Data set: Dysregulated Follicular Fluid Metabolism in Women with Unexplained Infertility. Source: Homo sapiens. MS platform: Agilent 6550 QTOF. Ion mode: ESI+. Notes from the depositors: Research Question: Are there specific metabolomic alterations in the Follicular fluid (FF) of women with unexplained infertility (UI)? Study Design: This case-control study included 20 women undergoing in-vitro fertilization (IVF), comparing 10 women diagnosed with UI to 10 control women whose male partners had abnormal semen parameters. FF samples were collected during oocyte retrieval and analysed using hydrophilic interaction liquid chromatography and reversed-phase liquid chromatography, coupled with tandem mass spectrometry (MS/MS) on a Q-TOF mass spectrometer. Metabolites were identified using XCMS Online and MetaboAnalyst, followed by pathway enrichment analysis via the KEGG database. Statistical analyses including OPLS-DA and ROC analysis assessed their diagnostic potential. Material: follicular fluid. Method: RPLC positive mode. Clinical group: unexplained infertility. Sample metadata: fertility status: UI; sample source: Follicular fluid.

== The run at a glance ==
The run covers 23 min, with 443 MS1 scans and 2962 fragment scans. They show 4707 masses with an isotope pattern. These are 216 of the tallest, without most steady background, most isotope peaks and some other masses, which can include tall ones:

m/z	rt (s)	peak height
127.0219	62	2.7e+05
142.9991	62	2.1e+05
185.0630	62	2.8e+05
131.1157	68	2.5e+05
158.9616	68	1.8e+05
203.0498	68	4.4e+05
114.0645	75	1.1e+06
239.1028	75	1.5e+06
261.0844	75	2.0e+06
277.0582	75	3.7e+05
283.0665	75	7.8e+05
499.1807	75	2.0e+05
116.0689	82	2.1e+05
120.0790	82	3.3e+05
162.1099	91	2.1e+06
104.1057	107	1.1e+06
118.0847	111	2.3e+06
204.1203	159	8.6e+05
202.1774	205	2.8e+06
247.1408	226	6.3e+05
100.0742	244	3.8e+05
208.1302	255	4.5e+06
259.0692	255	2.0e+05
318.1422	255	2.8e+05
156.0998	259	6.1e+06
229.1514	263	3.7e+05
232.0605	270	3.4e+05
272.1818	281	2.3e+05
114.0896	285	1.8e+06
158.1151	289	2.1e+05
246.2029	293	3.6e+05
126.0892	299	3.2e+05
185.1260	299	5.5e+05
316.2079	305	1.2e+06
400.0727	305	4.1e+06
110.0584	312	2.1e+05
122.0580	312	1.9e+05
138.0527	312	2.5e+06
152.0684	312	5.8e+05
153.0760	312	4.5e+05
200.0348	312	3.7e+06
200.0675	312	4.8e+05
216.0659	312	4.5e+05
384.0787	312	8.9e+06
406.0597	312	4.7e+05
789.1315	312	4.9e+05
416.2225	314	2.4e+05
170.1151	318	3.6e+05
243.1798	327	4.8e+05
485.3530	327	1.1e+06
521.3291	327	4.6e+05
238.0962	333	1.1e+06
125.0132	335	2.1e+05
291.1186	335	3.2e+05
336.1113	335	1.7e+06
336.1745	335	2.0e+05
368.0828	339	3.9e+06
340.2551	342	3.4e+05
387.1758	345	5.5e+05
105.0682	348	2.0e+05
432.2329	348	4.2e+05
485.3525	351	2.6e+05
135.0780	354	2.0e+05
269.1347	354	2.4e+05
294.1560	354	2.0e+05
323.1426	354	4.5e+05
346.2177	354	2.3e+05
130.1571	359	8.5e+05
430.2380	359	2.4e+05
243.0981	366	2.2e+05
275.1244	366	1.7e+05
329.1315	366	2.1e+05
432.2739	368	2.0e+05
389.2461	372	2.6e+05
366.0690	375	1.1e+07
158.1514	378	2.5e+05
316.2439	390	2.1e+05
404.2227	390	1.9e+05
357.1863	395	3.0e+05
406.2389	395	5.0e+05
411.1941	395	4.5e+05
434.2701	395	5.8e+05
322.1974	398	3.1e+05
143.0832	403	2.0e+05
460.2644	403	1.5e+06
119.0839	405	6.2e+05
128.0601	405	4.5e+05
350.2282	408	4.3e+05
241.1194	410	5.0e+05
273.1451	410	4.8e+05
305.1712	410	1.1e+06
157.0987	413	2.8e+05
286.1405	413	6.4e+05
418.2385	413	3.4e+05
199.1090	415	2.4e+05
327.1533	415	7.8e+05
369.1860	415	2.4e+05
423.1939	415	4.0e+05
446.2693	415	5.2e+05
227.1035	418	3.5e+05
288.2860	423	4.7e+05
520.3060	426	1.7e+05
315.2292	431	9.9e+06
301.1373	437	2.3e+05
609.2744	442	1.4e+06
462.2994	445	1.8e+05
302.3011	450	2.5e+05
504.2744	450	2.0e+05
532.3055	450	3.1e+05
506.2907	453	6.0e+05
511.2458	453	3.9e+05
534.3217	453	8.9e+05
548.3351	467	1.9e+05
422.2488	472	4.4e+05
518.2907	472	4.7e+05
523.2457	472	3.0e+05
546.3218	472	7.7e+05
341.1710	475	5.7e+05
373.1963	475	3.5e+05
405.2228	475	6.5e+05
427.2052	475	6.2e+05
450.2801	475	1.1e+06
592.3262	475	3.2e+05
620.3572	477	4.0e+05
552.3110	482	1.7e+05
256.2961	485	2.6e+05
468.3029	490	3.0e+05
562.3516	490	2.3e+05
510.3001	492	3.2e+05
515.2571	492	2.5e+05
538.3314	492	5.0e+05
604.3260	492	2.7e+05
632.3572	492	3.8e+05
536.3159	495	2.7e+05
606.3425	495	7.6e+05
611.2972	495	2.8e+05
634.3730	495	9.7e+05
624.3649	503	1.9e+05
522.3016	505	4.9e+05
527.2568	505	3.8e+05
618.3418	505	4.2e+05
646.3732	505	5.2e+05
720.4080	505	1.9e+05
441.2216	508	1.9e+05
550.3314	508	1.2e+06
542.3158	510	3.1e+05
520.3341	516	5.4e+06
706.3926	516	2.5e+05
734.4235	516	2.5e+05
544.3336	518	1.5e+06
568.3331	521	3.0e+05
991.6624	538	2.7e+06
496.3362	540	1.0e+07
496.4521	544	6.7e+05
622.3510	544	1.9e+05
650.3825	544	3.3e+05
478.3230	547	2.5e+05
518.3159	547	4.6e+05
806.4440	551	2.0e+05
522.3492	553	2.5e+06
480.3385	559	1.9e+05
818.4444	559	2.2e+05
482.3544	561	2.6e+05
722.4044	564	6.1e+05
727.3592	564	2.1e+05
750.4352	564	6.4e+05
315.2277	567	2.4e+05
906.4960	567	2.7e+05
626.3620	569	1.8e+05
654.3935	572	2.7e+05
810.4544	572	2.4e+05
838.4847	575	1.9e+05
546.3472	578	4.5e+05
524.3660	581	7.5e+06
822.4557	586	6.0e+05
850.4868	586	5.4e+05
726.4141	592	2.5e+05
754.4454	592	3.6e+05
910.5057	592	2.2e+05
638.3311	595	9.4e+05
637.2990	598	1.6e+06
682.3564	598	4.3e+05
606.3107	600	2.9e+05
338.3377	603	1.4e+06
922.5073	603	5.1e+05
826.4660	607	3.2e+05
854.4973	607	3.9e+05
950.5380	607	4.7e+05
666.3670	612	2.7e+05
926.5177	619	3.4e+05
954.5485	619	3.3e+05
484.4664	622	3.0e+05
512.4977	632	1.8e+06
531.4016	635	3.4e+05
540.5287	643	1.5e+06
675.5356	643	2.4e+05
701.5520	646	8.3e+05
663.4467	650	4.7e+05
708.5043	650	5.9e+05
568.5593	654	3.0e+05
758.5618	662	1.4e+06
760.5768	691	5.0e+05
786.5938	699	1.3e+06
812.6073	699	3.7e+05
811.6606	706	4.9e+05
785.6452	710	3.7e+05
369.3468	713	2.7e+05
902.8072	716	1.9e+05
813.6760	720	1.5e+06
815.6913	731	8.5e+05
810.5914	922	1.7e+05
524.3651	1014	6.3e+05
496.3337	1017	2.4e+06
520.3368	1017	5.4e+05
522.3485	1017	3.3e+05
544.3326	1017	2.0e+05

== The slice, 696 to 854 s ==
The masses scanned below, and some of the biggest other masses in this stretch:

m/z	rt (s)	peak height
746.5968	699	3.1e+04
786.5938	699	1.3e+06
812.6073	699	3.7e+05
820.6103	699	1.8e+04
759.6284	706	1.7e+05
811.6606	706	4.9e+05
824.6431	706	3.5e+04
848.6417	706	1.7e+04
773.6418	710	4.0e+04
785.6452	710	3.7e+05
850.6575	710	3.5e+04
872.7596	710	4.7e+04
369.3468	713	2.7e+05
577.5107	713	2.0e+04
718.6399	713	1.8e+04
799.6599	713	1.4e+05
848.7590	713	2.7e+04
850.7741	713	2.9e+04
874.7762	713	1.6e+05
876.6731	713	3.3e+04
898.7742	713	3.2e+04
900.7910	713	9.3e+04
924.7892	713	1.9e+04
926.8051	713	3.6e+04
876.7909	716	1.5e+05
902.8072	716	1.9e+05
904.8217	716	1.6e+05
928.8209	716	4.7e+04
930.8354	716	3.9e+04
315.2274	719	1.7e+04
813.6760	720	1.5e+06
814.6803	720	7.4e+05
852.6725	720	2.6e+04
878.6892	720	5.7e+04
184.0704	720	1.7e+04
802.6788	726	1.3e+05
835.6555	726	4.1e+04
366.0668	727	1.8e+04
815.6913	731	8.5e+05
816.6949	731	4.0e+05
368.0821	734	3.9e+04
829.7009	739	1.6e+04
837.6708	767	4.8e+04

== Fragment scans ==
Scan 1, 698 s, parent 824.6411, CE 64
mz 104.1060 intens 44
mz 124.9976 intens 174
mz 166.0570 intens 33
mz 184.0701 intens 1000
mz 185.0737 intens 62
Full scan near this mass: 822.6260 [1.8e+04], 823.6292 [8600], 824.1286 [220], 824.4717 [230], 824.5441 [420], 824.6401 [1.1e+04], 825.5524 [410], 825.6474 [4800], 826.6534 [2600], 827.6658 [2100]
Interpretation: Best ion formula, uncertain: C48H89NO7P+. What was isolated is the M+2 isotope of that ion.

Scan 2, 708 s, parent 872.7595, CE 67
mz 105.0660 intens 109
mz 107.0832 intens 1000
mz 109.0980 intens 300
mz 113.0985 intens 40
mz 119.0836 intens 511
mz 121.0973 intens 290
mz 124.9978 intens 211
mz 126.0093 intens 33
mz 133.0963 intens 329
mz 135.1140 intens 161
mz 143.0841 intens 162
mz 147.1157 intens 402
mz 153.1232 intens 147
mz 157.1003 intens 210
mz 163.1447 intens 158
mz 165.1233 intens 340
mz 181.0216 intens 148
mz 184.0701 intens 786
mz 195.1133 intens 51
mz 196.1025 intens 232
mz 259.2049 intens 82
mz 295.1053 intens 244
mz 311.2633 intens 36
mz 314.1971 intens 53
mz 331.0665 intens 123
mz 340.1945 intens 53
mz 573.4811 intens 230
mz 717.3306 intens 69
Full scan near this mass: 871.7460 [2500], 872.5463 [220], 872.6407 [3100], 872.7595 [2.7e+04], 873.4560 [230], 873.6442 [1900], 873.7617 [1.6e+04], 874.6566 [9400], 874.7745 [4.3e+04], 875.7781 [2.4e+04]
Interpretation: Small ions: 157.1003 C12H13+, 147.1157 C11H15+, 143.0841 C11H11+, 119.0836 C9H11+. Formula: undetermined. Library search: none.

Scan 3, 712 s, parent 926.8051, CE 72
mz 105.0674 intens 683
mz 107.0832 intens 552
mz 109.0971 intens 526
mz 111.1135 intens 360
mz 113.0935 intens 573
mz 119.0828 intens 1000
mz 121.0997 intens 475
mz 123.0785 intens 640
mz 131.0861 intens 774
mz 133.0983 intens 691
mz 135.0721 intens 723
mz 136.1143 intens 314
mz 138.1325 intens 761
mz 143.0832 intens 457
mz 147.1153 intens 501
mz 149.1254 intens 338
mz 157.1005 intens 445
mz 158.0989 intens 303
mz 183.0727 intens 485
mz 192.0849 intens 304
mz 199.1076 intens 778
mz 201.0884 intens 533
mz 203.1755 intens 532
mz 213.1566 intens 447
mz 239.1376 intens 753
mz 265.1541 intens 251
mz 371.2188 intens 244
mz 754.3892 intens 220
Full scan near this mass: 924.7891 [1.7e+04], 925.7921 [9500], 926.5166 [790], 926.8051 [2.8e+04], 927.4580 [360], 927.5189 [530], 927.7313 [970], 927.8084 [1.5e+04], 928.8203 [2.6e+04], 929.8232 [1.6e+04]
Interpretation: The ion is C59H108NO6+. A better scan would help confirm this. Some main peaks are unassigned, so the spectrum may be mixed.

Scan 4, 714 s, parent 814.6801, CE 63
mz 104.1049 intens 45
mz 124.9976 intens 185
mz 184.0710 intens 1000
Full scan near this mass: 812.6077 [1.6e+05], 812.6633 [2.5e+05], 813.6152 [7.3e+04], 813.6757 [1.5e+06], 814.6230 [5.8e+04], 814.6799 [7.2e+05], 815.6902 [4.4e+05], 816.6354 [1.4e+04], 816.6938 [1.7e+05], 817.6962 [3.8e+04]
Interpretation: Lipid SM 42:2;O2 (C47H93N2O6P, [M+H]+); chains and positions are not fixed. What was isolated is the M+1 isotope of that ion.

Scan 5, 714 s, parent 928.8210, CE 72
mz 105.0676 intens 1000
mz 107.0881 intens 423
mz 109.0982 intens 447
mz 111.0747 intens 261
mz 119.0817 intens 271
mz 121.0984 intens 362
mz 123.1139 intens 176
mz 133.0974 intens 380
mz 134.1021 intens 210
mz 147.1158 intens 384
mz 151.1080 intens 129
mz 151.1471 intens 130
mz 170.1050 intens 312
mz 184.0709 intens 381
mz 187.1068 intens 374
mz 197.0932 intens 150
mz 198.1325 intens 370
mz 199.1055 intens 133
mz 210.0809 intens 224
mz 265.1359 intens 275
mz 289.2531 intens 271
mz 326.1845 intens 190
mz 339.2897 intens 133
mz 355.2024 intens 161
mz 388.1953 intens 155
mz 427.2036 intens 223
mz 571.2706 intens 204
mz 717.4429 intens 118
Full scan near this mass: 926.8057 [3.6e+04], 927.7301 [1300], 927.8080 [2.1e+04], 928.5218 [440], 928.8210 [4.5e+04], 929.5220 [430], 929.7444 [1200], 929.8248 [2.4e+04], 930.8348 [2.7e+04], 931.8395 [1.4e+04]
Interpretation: Small ions: 151.1471 C11H19+, 147.1158 C11H15+. Formula: undetermined. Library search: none.

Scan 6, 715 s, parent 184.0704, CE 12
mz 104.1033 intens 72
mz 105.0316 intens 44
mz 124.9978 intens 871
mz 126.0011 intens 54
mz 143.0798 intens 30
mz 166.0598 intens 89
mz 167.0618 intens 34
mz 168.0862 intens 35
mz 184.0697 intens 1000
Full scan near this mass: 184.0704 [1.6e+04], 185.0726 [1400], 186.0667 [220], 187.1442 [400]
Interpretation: Neutral losses: H2O to 166.0598, C3H9N to 124.9978. Candidate ion formulas, none certain: C7H10N3O3+ 0.94. The first would be C7H9N3O3 as [M+H]+. If C7H10N3O3+: fragment formulas: 166.0598 C7H8N3O2+, 124.9978 C4HN2O3+. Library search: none.

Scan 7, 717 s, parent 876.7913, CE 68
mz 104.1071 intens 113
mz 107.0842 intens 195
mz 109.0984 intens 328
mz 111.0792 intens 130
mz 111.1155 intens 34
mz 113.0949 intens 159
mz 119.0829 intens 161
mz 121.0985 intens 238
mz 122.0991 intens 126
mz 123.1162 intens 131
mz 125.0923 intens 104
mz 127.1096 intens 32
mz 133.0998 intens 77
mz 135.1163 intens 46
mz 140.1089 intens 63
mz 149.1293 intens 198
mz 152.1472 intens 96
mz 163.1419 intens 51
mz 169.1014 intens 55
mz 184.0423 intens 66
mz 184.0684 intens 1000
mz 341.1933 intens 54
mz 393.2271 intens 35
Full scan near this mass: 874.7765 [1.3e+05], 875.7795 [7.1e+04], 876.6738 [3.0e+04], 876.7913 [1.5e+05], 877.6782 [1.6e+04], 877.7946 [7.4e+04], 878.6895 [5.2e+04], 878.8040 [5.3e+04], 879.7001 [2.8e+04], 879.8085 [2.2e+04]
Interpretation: The ion is C55H106NO6+. A better scan would help confirm this. Some main peaks are unassigned, so the spectrum may be mixed.

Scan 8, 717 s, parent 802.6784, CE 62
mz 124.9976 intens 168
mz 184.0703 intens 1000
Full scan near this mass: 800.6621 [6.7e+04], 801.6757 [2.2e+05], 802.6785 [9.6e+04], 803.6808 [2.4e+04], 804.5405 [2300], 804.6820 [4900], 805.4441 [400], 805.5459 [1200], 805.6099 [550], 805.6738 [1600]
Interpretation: A weak lead: SM 40:2;O2, C45H89N2O6P, [M+NH4]+. This ion alone may not settle the call.
Peak formulas, by exact mass: 184.0703 = C7H10N3O3+ | 124.9976 = C4HN2O3+

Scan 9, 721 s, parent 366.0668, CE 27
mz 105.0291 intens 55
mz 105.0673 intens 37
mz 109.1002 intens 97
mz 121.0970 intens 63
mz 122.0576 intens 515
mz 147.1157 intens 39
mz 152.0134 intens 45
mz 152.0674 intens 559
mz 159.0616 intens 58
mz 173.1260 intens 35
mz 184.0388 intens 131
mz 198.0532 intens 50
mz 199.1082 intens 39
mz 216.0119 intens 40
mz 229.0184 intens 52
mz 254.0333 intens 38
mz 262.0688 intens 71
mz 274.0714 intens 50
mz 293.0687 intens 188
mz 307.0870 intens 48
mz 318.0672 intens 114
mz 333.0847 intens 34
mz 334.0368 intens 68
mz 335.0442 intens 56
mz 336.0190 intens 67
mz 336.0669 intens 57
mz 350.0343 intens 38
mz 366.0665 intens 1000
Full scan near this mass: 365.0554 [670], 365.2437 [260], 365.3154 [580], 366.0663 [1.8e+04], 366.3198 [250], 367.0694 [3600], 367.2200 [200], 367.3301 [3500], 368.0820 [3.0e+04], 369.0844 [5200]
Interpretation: The ion is C16H14F2N3O3S+.

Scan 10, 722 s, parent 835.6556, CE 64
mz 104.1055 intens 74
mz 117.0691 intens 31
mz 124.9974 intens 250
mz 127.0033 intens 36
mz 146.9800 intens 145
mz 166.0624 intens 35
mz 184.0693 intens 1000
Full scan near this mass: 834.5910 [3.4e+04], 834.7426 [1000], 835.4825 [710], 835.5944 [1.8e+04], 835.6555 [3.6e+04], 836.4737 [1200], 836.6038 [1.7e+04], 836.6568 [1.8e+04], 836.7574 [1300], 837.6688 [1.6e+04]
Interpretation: The ion is C47H93N2NaO6P+. This ion alone may not settle the call.

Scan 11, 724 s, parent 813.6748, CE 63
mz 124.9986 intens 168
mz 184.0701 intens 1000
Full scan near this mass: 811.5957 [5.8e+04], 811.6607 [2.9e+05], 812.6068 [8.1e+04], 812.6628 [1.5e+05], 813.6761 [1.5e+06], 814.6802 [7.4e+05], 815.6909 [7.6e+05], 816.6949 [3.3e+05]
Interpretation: The ion is C47H94N2O6P+. A better scan would help confirm this.

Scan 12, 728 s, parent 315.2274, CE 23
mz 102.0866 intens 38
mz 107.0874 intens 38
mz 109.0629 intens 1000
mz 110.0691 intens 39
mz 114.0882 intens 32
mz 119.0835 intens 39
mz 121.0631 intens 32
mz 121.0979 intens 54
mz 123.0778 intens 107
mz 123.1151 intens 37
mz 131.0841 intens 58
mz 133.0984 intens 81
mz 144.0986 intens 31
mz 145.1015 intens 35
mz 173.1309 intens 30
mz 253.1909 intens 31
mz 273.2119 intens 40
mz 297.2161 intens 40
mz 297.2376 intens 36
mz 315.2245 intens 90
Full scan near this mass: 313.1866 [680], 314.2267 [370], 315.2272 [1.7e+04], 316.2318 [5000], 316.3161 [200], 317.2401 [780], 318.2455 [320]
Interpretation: The ion is C21H31O2+. A better scan would help confirm this. Some main peaks are unassigned, so the spectrum may be mixed.

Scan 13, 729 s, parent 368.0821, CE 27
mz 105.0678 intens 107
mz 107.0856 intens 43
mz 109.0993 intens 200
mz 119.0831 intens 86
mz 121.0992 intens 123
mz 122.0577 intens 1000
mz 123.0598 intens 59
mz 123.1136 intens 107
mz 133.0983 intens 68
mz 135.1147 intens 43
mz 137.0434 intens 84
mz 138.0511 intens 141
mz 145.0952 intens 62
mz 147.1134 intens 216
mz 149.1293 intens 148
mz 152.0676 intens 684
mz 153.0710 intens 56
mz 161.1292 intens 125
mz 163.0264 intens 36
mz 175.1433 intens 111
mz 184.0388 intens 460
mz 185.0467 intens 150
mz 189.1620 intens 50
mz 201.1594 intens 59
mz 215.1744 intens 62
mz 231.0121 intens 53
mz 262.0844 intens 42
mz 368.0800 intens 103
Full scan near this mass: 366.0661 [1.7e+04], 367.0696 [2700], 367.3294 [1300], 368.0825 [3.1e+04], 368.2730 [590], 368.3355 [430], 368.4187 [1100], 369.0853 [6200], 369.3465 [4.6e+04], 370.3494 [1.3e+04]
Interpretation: Small ions: 145.0952 C6H13N2O2+, 121.0992 C9H13+. Formula: undetermined. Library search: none.

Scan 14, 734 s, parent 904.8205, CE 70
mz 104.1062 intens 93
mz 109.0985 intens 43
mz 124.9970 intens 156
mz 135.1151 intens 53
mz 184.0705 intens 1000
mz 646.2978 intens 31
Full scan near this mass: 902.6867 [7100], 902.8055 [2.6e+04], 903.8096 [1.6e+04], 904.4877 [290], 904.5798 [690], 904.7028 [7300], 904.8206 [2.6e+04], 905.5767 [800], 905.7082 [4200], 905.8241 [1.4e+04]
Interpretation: Small ions: 135.1151 C10H15+, 104.1062 C5H14NO+. Formula: undetermined. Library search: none.

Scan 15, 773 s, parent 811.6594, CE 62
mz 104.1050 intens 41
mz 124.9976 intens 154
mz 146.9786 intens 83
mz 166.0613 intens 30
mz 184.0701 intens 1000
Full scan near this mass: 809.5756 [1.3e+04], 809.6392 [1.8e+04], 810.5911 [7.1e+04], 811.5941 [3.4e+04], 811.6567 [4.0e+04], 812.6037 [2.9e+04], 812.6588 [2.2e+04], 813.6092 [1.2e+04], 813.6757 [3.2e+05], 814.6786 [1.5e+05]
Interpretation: Best ion formula, uncertain: C47H92N2O6P+.

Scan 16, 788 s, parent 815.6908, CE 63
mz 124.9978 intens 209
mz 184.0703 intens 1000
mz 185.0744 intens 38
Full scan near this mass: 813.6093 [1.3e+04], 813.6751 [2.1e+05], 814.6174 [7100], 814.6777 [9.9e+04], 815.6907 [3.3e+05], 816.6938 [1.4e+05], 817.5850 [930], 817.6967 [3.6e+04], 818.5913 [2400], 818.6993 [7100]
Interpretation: Best ion formula, uncertain: C47H94N2O6P+. What was isolated is the M+2 isotope of that ion.

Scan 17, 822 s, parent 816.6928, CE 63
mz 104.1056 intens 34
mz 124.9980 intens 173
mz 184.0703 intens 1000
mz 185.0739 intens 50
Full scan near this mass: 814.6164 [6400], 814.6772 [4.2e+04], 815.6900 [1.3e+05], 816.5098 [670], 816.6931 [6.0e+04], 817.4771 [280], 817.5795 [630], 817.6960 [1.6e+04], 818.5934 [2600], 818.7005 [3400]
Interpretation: The ion is C47H96N2O6P+. What was isolated is the M+1 isotope of that ion.

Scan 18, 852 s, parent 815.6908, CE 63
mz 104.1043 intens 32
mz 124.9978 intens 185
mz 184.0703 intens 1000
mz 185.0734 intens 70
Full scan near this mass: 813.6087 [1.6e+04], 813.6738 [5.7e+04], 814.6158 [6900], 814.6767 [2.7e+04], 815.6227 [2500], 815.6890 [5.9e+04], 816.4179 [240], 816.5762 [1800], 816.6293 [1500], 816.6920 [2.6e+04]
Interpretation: Best ion formula, uncertain: C47H94N2O6P+. What was isolated is the M+2 isotope of that ion.

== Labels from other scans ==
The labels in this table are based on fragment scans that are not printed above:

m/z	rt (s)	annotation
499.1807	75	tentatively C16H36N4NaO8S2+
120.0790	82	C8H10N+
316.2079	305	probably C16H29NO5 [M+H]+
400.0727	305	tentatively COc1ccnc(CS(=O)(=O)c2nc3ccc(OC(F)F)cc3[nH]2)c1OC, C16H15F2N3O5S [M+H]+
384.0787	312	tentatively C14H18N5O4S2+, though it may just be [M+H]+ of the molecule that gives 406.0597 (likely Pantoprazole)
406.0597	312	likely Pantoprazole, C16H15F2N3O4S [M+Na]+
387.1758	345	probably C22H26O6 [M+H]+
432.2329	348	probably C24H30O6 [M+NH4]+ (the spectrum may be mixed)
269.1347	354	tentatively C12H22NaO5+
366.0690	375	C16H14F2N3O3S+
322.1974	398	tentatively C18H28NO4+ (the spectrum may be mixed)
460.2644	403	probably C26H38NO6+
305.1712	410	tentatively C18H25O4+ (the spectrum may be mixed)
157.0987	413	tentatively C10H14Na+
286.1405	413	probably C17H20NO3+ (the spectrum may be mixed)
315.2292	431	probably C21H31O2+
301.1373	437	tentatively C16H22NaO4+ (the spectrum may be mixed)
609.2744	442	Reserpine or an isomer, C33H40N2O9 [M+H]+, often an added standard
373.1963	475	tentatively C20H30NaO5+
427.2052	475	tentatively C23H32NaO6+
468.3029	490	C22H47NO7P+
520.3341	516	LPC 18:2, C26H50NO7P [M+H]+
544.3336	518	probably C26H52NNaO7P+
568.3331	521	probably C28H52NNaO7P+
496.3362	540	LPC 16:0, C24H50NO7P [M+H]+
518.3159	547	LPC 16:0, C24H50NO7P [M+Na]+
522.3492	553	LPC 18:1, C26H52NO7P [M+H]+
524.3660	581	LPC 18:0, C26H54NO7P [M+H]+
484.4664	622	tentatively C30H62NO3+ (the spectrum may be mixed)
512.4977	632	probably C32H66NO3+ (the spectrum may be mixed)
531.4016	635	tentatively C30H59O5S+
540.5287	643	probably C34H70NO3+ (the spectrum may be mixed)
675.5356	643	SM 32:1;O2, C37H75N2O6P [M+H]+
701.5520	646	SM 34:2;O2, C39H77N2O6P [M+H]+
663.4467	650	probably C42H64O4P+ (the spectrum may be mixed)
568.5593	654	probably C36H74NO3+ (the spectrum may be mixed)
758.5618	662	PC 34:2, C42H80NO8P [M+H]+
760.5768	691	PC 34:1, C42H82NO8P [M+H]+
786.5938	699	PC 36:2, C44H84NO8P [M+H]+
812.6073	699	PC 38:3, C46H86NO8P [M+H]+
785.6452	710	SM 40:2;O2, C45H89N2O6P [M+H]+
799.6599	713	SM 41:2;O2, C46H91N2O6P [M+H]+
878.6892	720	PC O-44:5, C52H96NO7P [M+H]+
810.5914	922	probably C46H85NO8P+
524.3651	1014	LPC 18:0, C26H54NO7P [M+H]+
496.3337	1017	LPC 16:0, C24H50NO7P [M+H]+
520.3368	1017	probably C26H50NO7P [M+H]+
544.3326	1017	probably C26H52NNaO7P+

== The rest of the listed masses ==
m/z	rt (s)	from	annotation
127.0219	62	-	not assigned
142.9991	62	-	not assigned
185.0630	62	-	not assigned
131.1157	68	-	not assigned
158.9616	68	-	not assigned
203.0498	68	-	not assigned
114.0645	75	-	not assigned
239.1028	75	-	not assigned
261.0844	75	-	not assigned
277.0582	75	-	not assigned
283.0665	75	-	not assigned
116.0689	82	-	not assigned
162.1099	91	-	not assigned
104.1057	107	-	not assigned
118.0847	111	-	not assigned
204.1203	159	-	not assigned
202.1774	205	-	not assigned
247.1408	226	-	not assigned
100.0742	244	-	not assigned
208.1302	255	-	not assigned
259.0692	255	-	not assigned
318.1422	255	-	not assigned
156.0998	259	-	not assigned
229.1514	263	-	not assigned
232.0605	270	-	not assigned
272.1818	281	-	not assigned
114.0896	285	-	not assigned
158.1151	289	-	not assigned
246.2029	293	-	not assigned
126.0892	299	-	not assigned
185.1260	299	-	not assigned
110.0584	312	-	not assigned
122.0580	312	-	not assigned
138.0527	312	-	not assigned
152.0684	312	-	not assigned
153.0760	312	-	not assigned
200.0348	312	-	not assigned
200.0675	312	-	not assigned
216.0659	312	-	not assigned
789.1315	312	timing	probably [2M+Na]+ of the molecule that gives 406.0597 (likely Pantoprazole)
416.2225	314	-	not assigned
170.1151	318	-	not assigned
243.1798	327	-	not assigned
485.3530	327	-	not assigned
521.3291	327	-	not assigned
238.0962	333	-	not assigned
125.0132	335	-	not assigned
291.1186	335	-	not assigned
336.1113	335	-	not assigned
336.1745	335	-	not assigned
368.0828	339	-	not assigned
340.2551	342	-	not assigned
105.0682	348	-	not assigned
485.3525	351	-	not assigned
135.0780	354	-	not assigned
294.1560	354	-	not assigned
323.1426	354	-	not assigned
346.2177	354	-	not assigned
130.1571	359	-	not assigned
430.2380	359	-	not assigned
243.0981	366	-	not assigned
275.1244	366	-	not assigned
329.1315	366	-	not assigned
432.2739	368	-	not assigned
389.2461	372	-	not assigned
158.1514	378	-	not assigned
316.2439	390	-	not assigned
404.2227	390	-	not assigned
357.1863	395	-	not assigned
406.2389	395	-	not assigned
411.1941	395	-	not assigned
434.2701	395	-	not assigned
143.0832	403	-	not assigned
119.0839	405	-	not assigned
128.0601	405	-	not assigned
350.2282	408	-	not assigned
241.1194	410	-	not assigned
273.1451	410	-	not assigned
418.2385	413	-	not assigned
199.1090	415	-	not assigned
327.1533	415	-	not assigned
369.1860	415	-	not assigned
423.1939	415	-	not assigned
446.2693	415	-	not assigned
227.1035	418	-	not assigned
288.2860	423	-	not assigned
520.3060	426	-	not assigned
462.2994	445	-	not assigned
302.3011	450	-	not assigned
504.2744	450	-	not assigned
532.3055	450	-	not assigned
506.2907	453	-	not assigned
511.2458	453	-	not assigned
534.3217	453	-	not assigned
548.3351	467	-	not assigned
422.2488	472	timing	probably [M+NH4]+ of the molecule that gives 427.2052 (tentatively C23H32O6)
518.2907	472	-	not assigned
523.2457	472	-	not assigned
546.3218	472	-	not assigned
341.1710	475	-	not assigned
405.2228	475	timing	probably [M+H]+ of the molecule that gives 427.2052 (tentatively C23H32O6)
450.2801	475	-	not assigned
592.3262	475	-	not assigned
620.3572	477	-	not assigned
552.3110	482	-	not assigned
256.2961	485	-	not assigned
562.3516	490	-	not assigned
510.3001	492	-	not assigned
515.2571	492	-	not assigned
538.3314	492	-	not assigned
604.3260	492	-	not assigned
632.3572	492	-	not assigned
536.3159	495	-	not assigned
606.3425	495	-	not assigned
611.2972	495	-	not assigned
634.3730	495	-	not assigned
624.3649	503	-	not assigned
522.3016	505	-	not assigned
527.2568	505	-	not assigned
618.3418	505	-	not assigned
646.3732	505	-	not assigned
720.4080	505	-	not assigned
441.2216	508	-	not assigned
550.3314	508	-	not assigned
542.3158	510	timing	probably [M+Na]+ of the molecule that gives 520.3341 (LPC 18:2)
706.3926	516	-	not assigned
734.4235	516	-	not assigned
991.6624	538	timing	probably [2M+H]+ of the molecule that gives 496.3362 (LPC 16:0)
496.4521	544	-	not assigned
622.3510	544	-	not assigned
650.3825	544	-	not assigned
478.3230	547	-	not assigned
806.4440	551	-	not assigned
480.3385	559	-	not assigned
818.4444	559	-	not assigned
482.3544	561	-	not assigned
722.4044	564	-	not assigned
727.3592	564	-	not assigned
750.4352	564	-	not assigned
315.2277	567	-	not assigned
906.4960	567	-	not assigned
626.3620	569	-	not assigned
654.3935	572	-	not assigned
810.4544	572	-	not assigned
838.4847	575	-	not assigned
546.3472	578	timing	probably [M+Na]+ of the molecule that gives 524.3660 (LPC 18:0)
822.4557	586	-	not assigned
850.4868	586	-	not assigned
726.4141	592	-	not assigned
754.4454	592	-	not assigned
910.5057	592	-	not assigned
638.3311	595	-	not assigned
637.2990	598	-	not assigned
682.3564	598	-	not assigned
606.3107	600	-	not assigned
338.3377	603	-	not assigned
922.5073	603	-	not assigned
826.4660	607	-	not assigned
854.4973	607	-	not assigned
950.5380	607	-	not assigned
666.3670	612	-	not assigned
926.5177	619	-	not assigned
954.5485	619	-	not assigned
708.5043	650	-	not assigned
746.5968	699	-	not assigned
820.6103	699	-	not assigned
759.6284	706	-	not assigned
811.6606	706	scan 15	tentatively C47H92N2O6P+
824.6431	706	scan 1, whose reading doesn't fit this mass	not assigned
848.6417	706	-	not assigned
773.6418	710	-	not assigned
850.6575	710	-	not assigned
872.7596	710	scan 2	not assigned
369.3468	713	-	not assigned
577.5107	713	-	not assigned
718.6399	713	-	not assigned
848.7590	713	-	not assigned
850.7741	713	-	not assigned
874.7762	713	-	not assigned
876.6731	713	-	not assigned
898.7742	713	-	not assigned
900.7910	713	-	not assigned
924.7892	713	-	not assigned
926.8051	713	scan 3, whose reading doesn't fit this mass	not assigned
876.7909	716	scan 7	probably C55H106NO6+ (the spectrum may be mixed)
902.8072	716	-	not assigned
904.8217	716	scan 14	not assigned
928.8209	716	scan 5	not assigned
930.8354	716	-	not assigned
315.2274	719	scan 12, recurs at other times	probably C21H31O2+ (the spectrum may be mixed) (perhaps background, or a peak's tail)
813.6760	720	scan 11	probably C47H94N2O6P+
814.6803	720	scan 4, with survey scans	probably an isotope peak of 813.6760
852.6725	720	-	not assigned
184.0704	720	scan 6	not assigned
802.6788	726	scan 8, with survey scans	probably an isotope peak of 801.6759, and not the ion that its scan alone suggests
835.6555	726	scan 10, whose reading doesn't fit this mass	not assigned
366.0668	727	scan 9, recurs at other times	probably C16H14F2N3O3S+ (perhaps background, or a peak's tail)
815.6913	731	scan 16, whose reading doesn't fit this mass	not assigned
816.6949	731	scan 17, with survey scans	probably an isotope peak of 815.6913
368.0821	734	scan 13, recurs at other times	not assigned (perhaps background, or a peak's tail)
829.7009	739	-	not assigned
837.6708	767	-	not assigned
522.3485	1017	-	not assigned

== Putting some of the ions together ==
- At 312 s, 2 masses probably come from one molecule, likely Pantoprazole (C16H15F2N3O4S): 406.0597 [M+Na]+ and 789.1315 [2M+Na]+.
- At 475 s, 3 masses probably come from one molecule, C23H32O6: 427.2052 [M+Na]+, 405.2228 [M+H]+ and 422.2488 [M+NH4]+.
- At 516 s, 2 masses probably come from one molecule, LPC 18:2 (C26H50NO7P): 520.3341 [M+H]+ and 542.3158 [M+Na]+.
- At 540 s, 2 masses probably come from one molecule, LPC 16:0 (C24H50NO7P): 496.3362 [M+H]+ and 991.6624 [2M+H]+.
- At 581 s, 2 masses probably come from one molecule, LPC 18:0 (C26H54NO7P): 524.3660 [M+H]+ and 546.3472 [M+Na]+.